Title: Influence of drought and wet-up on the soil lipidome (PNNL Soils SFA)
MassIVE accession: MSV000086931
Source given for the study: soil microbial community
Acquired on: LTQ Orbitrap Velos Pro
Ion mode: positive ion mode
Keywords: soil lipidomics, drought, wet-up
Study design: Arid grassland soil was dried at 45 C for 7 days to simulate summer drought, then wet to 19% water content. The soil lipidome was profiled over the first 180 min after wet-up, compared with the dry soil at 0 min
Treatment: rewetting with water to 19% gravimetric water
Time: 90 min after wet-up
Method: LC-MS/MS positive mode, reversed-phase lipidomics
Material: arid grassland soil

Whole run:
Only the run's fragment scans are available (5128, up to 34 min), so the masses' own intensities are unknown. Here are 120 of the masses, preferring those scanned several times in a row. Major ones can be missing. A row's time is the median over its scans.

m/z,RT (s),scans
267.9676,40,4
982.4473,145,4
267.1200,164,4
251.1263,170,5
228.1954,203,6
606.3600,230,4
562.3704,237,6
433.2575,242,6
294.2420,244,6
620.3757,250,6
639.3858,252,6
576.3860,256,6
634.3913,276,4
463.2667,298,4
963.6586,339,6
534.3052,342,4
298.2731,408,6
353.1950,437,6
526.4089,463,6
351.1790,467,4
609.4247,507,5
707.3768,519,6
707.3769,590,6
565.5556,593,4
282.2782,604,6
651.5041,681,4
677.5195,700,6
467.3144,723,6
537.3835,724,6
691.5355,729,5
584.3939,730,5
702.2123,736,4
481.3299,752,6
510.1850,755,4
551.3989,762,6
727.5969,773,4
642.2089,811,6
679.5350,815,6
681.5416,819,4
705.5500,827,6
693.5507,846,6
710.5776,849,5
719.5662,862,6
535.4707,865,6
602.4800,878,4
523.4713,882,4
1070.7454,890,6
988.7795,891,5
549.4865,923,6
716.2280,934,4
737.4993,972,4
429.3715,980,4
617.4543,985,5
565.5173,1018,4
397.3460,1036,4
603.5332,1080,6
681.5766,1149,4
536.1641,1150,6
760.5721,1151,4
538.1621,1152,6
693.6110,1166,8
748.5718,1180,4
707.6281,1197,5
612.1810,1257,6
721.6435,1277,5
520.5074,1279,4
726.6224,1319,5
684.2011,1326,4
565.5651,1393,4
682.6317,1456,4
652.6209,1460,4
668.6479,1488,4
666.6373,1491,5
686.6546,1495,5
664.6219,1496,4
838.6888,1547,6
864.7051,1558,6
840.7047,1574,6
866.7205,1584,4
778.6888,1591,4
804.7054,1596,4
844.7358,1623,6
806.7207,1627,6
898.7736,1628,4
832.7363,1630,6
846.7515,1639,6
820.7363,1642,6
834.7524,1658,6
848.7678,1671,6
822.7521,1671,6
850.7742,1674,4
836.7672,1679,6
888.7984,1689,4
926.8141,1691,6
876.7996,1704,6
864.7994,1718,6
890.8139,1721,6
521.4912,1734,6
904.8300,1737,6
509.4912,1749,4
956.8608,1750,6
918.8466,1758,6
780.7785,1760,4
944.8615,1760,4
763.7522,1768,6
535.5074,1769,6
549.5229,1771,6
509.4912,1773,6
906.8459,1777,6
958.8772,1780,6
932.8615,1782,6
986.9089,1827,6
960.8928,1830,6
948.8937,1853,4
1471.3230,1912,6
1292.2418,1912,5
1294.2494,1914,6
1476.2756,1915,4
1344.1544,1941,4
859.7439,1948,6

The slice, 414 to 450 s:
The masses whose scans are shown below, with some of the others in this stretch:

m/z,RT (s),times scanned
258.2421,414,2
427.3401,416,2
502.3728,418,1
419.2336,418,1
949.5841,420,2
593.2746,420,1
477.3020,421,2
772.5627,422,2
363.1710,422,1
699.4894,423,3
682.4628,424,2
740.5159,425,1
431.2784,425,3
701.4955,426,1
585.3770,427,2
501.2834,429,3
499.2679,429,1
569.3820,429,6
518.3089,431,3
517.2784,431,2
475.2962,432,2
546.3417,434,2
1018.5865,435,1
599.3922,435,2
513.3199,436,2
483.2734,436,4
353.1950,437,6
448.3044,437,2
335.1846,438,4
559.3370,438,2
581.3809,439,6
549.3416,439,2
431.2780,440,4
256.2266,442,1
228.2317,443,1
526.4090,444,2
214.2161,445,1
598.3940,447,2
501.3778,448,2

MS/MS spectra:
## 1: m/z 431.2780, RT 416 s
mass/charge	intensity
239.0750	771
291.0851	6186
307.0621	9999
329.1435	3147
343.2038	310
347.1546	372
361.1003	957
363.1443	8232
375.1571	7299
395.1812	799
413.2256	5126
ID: Composition C26H39O5+; not identified further. This scan alone may not settle the call. Some main peaks are unassigned, so the spectrum may be mixed.

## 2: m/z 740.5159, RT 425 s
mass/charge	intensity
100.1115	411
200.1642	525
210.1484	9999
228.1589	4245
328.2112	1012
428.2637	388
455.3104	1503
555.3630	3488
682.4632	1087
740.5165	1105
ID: Ion formula probably C38H70N5O9+. Another ion of the same compound would help confirm this. Estimated probability 0.74.
Peak formulas, by exact mass:
- 740.5165 = C38H70N5O9+ (precursor)
- 682.4632 = C36H64N3O9+
- 555.3630 = C29H51N2O8+
- 455.3104 = C24H43N2O6+
- 228.1589 = C12H22NO3+
- 210.1484 = C12H20NO2+
- 200.1642 = C11H22NO2+
- 100.1115 = C6H14N+

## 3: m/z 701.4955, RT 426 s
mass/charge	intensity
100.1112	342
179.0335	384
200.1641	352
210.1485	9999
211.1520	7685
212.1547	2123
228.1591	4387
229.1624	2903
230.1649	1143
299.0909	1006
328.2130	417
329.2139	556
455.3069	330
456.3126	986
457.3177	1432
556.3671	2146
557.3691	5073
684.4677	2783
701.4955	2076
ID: Likely Enniatin A, CCC(C)C1C(=O)OC(C(C)C)C(=O)N(C)C(C(C)CC)C(=O)OC(C(C)C)C(=O)N(C)C(C(C)CC)C(=O)OC(C(C)C)C(=O)N1C or a close isomer (C36H63N3O9, [M+NH4]+). What was isolated is the M+2 isotope of that ion. Estimated probability 0.77.

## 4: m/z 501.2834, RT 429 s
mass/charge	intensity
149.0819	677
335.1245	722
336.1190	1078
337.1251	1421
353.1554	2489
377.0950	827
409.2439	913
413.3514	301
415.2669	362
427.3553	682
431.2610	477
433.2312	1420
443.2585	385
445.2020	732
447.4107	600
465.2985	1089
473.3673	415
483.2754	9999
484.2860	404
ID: Ion formula probably C29H41O7+.

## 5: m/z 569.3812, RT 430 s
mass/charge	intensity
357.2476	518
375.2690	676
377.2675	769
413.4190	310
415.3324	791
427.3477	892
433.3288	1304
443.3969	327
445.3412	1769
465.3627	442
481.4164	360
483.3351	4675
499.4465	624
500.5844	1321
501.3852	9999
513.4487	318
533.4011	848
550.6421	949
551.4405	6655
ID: Composition C35H53O6+; not identified further. This scan alone may not settle the call. Some main peaks are unassigned, so the spectrum may be mixed.

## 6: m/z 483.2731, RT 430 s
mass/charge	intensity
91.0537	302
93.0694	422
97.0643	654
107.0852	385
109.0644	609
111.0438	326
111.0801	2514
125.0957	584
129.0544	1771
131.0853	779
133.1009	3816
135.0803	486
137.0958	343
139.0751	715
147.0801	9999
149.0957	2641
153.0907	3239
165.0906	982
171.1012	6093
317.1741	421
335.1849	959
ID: Ion formula probably C29H39O6+. Estimated probability 0.56.
Peak formulas, by exact mass:
- 335.1849 = C19H27O5+
- 317.1741 = C19H25O4+
- 171.1012 = C9H15O3+
- 165.0906 = C10H13O2+
- 153.0907 = C9H13O2+
- 149.0957 = C10H13O+
- 147.0801 = C10H11O+
- 139.0751 = C8H11O2+
- 135.0803 = C9H11O+
- 133.1009 = C10H13+
- 131.0853 = C10H11+
- 129.0544 = C6H9O3+
- 125.0957 = C8H13O+
- 111.0801 = C7H11O+
- 109.0644 = C7H9O+
- 97.0643 = C6H9O+
- 93.0694 = C7H9+
Candidates for C29H38O6 [M+H]+, with the chance of each:
- C=CCC1OC(c2ccc(CCC)cc2)OC2C(C(O)CO)OC(c3ccc(CCC)cc3)OC12 11%
- none of these 89%

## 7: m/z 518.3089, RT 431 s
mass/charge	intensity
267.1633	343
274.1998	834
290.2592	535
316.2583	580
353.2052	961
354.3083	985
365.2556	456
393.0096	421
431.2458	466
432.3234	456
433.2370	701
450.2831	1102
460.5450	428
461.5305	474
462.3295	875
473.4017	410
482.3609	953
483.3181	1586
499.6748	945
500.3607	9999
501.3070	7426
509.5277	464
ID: Ion formula probably C29H44NO7+. Another ion of the same compound would help confirm this. Some main peaks are unassigned, so the spectrum may be mixed.

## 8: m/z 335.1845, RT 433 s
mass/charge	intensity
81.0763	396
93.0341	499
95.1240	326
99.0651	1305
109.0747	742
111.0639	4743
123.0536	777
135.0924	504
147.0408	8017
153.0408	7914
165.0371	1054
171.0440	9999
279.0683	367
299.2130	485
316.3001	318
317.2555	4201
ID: Ion formula probably C19H27O5+. Some main peaks are unassigned, so the spectrum may be mixed.

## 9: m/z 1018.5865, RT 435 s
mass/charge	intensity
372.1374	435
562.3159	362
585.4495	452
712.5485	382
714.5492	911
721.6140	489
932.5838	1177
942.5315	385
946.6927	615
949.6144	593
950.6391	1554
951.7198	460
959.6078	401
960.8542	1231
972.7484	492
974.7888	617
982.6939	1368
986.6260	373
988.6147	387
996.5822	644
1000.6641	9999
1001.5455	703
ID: Ion formula probably C58H84NO14+. Another ion of the same compound would help confirm this.

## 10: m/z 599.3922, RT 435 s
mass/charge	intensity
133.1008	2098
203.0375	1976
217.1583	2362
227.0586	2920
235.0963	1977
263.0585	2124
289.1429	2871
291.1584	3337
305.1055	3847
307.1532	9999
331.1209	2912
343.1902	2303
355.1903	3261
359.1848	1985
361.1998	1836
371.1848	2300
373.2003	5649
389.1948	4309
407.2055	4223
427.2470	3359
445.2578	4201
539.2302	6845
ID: Ion formula probably C36H55O7+. Estimated probability 0.74.
Peak formulas, by exact mass:
- 445.2578 = C26H37O6+
- 427.2470 = C26H35O5+
- 407.2055 = C22H31O7+
- 389.1948 = C22H29O6+
- 373.2003 = C22H29O5+
- 371.1848 = C22H27O5+
- 361.1998 = C21H29O5+
- 359.1848 = C21H27O5+
- 355.1903 = C22H27O4+
- 343.1902 = C21H27O4+
- 307.1532 = C17H23O5+
- 291.1584 = C17H23O4+
- 289.1429 = C17H21O4+
- 235.0963 = C13H15O4+
- 217.1583 = C15H21O+
- 133.1008 = C10H13+

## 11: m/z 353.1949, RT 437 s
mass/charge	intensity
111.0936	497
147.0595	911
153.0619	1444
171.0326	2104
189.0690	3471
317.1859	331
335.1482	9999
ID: Composition C19H29O6+; not identified further. This scan alone may not settle the call. Some main peaks are unassigned, so the spectrum may be mixed.

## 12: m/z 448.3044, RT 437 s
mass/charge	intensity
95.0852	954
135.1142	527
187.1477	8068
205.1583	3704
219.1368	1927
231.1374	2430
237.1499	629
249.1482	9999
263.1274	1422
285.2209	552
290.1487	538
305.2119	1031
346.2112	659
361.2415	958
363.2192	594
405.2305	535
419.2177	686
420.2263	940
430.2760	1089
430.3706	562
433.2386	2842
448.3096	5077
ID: Ion formula probably C26H42NO5+. Estimated probability 0.66.
Peak formulas, by exact mass:
- 448.3096 = C26H42NO5+ (precursor)
- 305.2119 = C19H29O3+
- 285.2209 = C20H29O+
- 263.1274 = C15H19O4+
- 249.1482 = C15H21O3+
- 231.1374 = C15H19O2+
- 219.1368 = C14H19O2+
- 205.1583 = C14H21O+
- 187.1477 = C14H19+
- 95.0852 = C7H11+

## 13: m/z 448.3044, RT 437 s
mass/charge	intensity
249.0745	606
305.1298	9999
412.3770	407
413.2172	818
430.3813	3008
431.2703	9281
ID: Composition C26H42NO5+; not identified further. This scan alone may not settle the call. Some main peaks are unassigned, so the spectrum may be mixed.

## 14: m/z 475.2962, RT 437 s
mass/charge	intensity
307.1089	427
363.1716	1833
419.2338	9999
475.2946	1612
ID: [M+H]+ of C28H43O4P; best candidate, uncertain: bis(2,4-ditert-butylphenyl) hydrogen phosphate, CC(C)(C)c1ccc(OP(=O)(O)Oc2ccc(C(C)(C)C)cc2C(C)(C)C)c(C(C)(C)C)c1. Estimated probability 0.69.
Peak formulas, by exact mass:
- 475.2946 = C28H44O4P+ (precursor)
- 419.2338 = C24H36O4P+
- 363.1716 = C20H28O4P+
- 307.1089 = C16H20O4P+
Candidates for C28H43O4P [M+H]+, with the chance of each:
- bis(2,4-ditert-butylphenyl) hydrogen phosphate, CC(C)(C)c1ccc(OP(=O)(O)Oc2ccc(C(C)(C)C)cc2C(C)(C)C)c(C(C)(C)C)c1 69%
- none of these 31%

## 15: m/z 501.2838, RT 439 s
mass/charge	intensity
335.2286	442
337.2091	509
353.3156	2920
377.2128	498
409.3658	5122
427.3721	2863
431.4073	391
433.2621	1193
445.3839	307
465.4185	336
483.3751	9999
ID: Ion formula probably C29H41O7+. This scan alone may not settle the call. Some main peaks are unassigned, so the spectrum may be mixed.

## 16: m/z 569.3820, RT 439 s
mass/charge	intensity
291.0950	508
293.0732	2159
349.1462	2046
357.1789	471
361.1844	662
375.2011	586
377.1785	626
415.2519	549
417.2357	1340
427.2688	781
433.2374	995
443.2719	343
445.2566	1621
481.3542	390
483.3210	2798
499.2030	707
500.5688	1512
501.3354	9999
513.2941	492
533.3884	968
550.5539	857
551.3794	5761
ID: Ion formula probably C35H53O6+. This scan alone may not settle the call.

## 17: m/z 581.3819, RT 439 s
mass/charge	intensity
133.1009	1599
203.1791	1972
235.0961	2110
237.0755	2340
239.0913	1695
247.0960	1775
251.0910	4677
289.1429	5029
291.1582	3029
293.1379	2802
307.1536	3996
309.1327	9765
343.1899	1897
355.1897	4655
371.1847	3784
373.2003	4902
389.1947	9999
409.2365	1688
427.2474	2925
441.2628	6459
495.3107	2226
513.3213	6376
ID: Ion formula probably C36H53O6+. Estimated probability 0.58.
Peak formulas, by exact mass:
- 513.3213 = C31H45O6+
- 495.3107 = C31H43O5+
- 441.2628 = C27H37O5+
- 427.2474 = C26H35O5+
- 409.2365 = C26H33O4+
- 389.1947 = C22H29O6+
- 373.2003 = C22H29O5+
- 371.1847 = C22H27O5+
- 355.1897 = C22H27O4+
- 343.1899 = C21H27O4+
- 309.1327 = C16H21O6+
- 307.1536 = C17H23O5+
- 293.1379 = C16H21O5+
- 291.1582 = C17H23O4+
- 289.1429 = C17H21O4+
- 251.0910 = C13H15O5+
- 247.0960 = C14H15O4+
- 239.0913 = C12H15O5+
- 237.0755 = C12H13O5+
- 235.0961 = C13H15O4+
- 203.1791 = C15H23+
- 133.1009 = C10H13+

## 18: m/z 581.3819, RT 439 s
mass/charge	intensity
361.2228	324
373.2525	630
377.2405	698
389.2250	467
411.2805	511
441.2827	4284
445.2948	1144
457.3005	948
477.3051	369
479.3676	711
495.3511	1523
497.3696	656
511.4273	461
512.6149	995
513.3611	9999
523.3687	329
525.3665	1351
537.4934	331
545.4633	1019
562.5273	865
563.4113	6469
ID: Ion formula probably C36H53O6+. This scan alone may not settle the call. Some main peaks are unassigned, so the spectrum may be mixed.

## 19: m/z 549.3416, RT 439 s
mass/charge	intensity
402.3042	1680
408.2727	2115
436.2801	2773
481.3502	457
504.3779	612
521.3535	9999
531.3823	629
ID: Composition C32H45N4O4+; not identified further. This scan alone may not settle the call.

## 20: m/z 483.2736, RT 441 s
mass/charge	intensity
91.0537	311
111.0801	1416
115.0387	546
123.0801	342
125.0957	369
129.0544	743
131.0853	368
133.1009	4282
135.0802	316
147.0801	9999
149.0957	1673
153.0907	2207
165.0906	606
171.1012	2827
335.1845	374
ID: Ion formula probably C29H39O6+. Estimated probability 0.56.
Peak formulas, by exact mass:
- 171.1012 = C9H15O3+
- 165.0906 = C10H13O2+
- 153.0907 = C9H13O2+
- 149.0957 = C10H13O+
- 147.0801 = C10H11O+
- 133.1009 = C10H13+
- 129.0544 = C6H9O3+
- 115.0387 = C5H7O3+
- 111.0801 = C7H11O+
Candidates for C29H38O6 [M+H]+, with the chance of each:
- C=CCC1OC(c2ccc(CCC)cc2)OC2C(C(O)CO)OC(c3ccc(CCC)cc3)OC12 11%
- none of these 89%

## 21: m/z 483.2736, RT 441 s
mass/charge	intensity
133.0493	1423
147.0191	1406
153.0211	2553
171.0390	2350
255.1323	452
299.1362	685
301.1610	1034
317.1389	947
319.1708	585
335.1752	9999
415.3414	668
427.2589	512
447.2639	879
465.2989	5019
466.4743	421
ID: Ion formula probably C29H39O6+. Another ion of the same compound would help confirm this. Some main peaks are unassigned, so the spectrum may be mixed.

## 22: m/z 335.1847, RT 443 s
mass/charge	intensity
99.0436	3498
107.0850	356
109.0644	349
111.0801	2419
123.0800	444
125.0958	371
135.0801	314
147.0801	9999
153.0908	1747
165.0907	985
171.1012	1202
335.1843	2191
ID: Ion formula probably C19H27O5+. Estimated probability 0.52.
Peak formulas, by exact mass:
- 335.1843 = C19H27O5+ (precursor)
- 171.1012 = C9H15O3+
- 165.0907 = C10H13O2+
- 153.0908 = C9H13O2+
- 147.0801 = C10H11O+
- 123.0800 = C8H11O+
- 111.0801 = C7H11O+
- 99.0436 = C5H7O2+

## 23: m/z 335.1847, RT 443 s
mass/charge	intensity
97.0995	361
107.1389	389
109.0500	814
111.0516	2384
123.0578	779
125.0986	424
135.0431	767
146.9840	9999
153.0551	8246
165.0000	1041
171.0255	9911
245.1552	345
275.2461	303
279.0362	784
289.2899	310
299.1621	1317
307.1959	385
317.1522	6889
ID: Composition C19H27O5+; not identified further. Another ion of the same compound would help confirm this. Some main peaks are unassigned, so the spectrum may be mixed.

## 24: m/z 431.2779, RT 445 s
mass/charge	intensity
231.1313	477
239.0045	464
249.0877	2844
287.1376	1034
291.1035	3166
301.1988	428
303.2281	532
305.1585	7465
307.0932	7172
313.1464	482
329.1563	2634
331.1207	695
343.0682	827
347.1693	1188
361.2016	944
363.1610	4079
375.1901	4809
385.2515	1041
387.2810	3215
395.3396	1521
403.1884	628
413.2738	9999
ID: Ion formula probably C26H39O5+. This scan alone may not settle the call. Some main peaks are unassigned, so the spectrum may be mixed.

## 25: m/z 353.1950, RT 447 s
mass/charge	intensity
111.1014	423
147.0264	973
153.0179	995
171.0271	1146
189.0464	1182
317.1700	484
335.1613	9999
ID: Composition C19H29O6+; not identified further. This scan alone may not settle the call. Some main peaks are unassigned, so the spectrum may be mixed.

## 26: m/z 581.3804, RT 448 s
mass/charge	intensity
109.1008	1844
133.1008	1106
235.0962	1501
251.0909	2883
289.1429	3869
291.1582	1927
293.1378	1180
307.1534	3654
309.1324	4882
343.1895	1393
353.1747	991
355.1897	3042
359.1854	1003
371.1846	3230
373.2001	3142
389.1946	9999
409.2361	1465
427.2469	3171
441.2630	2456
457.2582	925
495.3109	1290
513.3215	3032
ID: Ion formula probably C36H53O6+. Estimated probability 0.58.
Peak formulas, by exact mass:
- 513.3215 = C31H45O6+
- 495.3109 = C31H43O5+
- 457.2582 = C27H37O6+
- 441.2630 = C27H37O5+
- 427.2469 = C26H35O5+
- 409.2361 = C26H33O4+
- 389.1946 = C22H29O6+
- 373.2001 = C22H29O5+
- 371.1846 = C22H27O5+
- 359.1854 = C21H27O5+
- 355.1897 = C22H27O4+
- 353.1747 = C22H25O4+
- 343.1895 = C21H27O4+
- 309.1324 = C16H21O6+
- 307.1534 = C17H23O5+
- 293.1378 = C16H21O5+
- 291.1582 = C17H23O4+
- 289.1429 = C17H21O4+
- 251.0909 = C13H15O5+
- 235.0962 = C13H15O4+
- 133.1008 = C10H13+
- 109.1008 = C8H13+

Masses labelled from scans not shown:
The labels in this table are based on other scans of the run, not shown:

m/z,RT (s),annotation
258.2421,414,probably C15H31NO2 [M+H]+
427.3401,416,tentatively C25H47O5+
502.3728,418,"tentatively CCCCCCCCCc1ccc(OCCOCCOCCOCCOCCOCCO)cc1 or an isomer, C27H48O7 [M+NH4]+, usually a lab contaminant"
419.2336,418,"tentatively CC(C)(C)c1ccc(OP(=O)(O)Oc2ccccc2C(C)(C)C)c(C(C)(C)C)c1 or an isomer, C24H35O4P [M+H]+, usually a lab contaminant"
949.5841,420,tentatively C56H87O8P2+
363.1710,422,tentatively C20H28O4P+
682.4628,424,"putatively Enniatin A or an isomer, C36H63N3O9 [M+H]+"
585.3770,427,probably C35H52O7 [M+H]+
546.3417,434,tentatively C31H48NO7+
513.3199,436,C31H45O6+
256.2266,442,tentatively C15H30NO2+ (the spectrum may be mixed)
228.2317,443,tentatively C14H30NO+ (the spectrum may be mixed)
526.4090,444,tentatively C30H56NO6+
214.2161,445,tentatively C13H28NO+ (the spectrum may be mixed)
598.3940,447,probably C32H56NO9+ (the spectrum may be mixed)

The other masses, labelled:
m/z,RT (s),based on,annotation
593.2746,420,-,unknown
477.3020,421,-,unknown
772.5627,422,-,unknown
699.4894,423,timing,probably [M+NH4]+ of the molecule that gives 682.4628 (putatively Enniatin A or an isomer)
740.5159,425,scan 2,tentatively C38H70N5O9+
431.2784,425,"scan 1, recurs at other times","probably C26H39O5+ (the spectrum may be mixed) (perhaps background, or a peak's tail)"
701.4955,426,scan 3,perhaps an isotope peak of C36H67N4O9+
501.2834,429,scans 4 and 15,tentatively C29H41O7+
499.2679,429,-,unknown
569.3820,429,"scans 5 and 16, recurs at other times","probably C35H53O6+ (the spectrum may be mixed) (perhaps background, or a peak's tail)"
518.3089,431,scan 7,tentatively C29H44NO7+ (the spectrum may be mixed)
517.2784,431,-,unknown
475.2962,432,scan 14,"tentatively bis(2,4-ditert-butylphenyl) hydrogen phosphate, C28H43O4P [M+H]+, usually a lab contaminant"
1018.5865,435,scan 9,tentatively C58H84NO14+
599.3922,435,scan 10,tentatively C36H55O7+
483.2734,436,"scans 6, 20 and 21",tentatively C29H39O6+
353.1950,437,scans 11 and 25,probably C19H29O6+ (the spectrum may be mixed)
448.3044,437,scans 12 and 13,tentatively C26H42NO5+
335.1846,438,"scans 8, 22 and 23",tentatively C19H27O5+ (the spectrum may be mixed)
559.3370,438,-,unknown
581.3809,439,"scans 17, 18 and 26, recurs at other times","tentatively C36H53O6+ (perhaps background, or a peak's tail)"
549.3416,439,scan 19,probably C32H45N4O4+
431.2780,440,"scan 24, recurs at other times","tentatively C26H39O5+ (the spectrum may be mixed) (perhaps background, or a peak's tail)"
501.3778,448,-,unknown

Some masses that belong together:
- At 424 s, 2 masses probably come from one molecule, putatively Enniatin A or an isomer (C36H63N3O9): 682.4628 [M+H]+ and 699.4894 [M+NH4]+.